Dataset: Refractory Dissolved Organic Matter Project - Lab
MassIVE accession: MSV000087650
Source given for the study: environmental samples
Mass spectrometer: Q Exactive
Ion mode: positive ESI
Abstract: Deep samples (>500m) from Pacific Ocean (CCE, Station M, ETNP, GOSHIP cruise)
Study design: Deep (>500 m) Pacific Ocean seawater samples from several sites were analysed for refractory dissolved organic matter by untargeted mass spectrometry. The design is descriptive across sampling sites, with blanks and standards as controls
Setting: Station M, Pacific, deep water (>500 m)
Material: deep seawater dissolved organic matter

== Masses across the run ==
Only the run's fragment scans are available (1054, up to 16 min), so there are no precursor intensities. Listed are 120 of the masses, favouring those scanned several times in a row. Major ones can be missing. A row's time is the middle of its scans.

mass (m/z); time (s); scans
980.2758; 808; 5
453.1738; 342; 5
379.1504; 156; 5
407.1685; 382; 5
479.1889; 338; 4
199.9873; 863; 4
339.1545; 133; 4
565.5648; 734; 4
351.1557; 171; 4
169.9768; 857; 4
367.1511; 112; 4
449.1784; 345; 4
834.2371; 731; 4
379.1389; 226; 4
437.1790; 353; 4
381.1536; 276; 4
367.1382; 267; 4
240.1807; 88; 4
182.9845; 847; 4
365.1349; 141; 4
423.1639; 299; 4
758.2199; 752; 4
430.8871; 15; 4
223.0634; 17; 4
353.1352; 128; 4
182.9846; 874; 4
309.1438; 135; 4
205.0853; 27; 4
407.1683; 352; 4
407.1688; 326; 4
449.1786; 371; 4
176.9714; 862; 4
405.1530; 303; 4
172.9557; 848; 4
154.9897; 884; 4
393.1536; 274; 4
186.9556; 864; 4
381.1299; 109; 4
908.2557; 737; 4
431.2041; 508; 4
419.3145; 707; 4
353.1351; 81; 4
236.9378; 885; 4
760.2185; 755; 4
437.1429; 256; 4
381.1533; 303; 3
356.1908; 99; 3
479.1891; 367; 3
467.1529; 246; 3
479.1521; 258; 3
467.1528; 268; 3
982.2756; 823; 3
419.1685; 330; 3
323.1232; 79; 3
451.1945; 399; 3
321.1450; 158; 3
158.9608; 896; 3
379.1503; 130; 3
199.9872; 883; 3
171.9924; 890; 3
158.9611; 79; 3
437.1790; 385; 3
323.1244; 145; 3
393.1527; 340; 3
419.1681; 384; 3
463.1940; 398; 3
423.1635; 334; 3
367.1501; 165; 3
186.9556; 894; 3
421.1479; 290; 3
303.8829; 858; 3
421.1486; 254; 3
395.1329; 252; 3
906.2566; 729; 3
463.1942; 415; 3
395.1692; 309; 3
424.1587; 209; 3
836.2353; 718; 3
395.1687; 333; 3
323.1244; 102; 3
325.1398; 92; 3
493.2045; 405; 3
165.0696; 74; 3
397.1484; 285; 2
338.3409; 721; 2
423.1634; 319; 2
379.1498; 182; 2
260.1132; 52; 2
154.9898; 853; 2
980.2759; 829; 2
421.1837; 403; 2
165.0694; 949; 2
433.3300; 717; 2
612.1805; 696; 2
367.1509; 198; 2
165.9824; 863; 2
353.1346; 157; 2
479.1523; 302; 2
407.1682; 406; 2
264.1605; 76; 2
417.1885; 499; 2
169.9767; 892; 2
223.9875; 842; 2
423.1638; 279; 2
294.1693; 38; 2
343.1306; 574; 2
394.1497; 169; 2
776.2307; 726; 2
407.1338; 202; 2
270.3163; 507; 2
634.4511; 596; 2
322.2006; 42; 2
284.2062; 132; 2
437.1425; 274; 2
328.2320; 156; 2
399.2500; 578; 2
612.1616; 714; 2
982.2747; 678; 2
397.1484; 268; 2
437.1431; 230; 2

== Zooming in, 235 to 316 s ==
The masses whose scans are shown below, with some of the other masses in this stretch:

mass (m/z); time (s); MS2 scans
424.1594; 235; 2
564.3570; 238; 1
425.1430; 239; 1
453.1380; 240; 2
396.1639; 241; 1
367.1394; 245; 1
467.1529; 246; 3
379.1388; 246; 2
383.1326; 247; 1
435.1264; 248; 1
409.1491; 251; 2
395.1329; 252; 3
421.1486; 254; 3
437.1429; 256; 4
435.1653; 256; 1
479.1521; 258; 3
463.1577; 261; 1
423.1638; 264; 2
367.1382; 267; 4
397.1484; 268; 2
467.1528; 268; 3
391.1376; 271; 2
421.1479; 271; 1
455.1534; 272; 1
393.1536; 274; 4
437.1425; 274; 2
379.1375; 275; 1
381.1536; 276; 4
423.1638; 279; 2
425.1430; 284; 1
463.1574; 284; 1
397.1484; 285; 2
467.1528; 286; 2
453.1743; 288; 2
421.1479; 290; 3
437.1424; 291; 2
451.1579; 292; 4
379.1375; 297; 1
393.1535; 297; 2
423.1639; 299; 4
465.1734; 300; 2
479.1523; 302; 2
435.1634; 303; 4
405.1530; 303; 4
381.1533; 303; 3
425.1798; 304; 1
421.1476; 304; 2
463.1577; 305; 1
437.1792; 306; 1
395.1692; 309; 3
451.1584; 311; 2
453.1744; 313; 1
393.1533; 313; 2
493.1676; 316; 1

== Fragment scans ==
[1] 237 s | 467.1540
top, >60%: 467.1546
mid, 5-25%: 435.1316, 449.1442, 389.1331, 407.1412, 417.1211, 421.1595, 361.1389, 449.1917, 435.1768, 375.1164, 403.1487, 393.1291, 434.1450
Composition C22H27O11+; not identified further. This scan alone may not settle the call.

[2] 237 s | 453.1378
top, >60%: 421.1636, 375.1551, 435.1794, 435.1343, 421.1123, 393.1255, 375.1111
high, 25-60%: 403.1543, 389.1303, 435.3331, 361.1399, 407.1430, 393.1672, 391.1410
Not annotated.

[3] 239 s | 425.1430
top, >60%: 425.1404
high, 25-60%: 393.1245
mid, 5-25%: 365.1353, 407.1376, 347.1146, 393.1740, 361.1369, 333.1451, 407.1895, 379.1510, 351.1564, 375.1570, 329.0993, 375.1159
Tentative composition C20H25O10+. This scan alone may not settle the call.

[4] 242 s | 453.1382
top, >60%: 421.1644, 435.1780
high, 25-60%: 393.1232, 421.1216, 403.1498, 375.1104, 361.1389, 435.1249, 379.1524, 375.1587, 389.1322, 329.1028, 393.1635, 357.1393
Not annotated.

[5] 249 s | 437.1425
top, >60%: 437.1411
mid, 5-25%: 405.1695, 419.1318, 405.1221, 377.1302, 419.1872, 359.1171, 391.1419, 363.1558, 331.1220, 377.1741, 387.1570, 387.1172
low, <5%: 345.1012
Composition C21H25O10+; not identified further. This scan alone may not settle the call.

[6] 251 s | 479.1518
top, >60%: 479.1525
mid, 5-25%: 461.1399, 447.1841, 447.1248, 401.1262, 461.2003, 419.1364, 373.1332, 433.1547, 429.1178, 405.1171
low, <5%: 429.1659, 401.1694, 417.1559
Mass differences fit H2O to 461.1399, CH4O to 447.1248.

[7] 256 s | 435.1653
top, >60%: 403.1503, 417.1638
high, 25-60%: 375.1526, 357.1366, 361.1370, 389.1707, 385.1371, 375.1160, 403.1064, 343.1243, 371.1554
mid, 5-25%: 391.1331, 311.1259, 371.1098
Tentative composition C23H23N4O5+. This scan alone may not settle the call.

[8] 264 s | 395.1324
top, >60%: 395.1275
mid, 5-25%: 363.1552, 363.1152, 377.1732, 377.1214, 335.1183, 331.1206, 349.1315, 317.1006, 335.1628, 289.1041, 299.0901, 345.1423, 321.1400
Mass differences fit H2O to 377.1214.

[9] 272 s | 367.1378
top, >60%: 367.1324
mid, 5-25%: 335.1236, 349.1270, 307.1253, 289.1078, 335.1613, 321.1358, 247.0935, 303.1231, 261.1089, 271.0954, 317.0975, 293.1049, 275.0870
Mass differences fit H2O to 349.1270.

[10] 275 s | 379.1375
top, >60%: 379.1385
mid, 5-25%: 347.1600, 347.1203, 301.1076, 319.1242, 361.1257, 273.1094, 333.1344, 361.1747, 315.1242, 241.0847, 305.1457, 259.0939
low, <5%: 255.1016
Composition C19H23O8+; not identified further. This scan alone may not settle the call.

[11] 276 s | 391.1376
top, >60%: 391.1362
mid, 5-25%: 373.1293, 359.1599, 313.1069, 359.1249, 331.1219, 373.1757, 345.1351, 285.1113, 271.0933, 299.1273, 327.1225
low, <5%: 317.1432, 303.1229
Composition C20H23O8+; not identified further. This scan alone may not settle the call.

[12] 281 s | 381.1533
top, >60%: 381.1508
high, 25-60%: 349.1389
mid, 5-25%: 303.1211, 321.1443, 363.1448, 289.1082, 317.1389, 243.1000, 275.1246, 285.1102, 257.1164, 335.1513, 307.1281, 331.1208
Tentative composition C19H25O8+. This scan alone may not settle the call.

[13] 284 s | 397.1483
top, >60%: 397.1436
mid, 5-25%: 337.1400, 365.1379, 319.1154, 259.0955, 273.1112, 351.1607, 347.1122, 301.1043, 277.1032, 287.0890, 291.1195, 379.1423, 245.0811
Not annotated.

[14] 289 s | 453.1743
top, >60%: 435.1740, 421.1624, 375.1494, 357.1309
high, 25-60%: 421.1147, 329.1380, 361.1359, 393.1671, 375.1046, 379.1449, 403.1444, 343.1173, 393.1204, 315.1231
Tentative composition C22H29O10+.

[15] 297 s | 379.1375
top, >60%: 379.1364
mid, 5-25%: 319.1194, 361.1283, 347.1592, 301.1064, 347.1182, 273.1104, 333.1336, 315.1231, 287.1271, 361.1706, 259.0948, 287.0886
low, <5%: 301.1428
Tentative composition C19H23O8+.

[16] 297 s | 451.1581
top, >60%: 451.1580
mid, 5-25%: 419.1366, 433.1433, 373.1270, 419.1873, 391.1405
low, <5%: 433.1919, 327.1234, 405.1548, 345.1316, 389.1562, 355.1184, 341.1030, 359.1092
Tentative composition C22H27O10+. This scan alone may not settle the call.

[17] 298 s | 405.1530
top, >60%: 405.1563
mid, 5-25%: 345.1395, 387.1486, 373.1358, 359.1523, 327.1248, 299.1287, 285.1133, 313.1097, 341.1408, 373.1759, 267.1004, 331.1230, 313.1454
Not annotated.

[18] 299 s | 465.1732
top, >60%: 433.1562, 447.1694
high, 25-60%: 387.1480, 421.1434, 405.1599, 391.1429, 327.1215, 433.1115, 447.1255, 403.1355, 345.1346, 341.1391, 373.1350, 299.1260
Tentative composition C23H29O10+. This scan alone may not settle the call.

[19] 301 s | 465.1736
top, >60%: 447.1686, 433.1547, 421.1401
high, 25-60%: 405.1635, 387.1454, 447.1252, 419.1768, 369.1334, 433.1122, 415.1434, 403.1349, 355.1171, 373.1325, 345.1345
Tentative composition C23H29O10+. This scan alone may not settle the call.

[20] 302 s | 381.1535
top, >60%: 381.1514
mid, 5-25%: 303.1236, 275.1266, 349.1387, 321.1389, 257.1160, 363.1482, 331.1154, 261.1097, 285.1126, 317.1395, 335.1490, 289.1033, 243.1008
C19H25O8+; most likely C19H24O8 as [M+H]+. No structure assigned.

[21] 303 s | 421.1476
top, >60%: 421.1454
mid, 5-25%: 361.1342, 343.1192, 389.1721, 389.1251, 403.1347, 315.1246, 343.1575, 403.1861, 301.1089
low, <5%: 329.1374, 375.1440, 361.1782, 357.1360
Composition C21H25O9+; not identified further. This scan alone may not settle the call.

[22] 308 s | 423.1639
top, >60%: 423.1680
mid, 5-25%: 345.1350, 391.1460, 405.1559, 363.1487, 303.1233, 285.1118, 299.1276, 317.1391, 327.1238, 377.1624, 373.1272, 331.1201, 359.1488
Not annotated.

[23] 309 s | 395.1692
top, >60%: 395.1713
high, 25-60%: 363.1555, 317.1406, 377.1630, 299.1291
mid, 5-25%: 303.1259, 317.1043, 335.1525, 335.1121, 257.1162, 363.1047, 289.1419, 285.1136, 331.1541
Composition C20H27O8+; not identified further. This scan alone may not settle the call.

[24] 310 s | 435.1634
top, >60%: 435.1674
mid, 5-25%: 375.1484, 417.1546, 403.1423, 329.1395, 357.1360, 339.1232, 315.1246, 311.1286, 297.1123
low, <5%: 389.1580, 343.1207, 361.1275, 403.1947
Mass differences fit CH2O2 to 389.1580.

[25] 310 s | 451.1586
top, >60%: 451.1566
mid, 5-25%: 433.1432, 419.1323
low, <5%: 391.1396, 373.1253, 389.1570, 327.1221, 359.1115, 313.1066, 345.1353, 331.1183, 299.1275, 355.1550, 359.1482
Tentative composition C22H27O10+. This scan alone may not settle the call.

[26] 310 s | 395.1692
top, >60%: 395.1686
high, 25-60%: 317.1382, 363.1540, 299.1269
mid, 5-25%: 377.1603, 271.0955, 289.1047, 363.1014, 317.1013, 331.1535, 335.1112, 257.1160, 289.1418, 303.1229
C20H27O8+; most likely C20H26O8 as [M+H]+. No structure assigned.

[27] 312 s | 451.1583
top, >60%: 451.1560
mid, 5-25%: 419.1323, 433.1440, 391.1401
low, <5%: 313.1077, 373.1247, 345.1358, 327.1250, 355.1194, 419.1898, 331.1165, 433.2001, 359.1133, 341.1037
Tentative composition C22H27O10+.

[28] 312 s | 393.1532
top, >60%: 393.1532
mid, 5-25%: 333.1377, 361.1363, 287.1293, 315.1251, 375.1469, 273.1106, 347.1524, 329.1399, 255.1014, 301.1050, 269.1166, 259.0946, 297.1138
Composition C20H25O8+; not identified further. This scan alone may not settle the call.

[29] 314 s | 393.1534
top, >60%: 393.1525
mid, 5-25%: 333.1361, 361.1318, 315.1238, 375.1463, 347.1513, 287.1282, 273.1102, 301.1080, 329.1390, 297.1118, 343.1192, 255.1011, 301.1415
C20H25O8+; most likely C20H24O8 as [M+H]+. No structure assigned.

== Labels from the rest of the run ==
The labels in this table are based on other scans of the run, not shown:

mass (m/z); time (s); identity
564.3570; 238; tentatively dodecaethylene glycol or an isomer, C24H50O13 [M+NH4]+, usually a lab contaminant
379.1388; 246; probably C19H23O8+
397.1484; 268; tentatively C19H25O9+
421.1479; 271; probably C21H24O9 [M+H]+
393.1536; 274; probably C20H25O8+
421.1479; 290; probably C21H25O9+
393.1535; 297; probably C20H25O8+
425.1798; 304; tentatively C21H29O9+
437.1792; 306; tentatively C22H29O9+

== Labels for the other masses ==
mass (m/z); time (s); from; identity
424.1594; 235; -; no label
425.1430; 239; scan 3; tentatively C20H25O10+
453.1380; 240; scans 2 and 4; no label
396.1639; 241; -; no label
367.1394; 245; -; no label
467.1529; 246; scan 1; probably C22H27O11+
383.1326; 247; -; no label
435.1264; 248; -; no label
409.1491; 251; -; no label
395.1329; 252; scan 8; no label
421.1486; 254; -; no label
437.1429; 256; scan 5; probably C21H25O10+
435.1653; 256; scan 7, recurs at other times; tentatively C23H23N4O5+ (perhaps background, or a peak's tail)
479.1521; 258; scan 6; no label
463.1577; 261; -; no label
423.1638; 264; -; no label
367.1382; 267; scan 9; no label
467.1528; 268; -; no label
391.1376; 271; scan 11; probably C20H23O8+
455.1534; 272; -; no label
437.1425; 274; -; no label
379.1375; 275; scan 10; probably C19H23O8+
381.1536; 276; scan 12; tentatively C19H25O8+
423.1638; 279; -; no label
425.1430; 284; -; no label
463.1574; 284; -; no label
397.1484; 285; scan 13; no label
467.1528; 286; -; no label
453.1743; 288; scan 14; tentatively C22H29O10+
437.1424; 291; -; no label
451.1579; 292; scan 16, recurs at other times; tentatively C22H27O10+ (perhaps background, or a peak's tail)
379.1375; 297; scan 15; tentatively C19H23O8+
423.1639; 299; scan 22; no label
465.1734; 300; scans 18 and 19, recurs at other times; tentatively C23H29O10+ (perhaps background, or a peak's tail)
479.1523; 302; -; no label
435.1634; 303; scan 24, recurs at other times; no label (perhaps background, or a peak's tail)
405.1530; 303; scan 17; no label
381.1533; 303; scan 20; probably C19H24O8 [M+H]+
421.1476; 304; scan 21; probably C21H25O9+
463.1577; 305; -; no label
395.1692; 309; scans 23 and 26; probably C20H26O8 [M+H]+
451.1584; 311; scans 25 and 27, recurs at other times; tentatively C22H27O10+ (perhaps background, or a peak's tail)
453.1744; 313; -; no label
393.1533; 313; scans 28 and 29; probably C20H24O8 [M+H]+
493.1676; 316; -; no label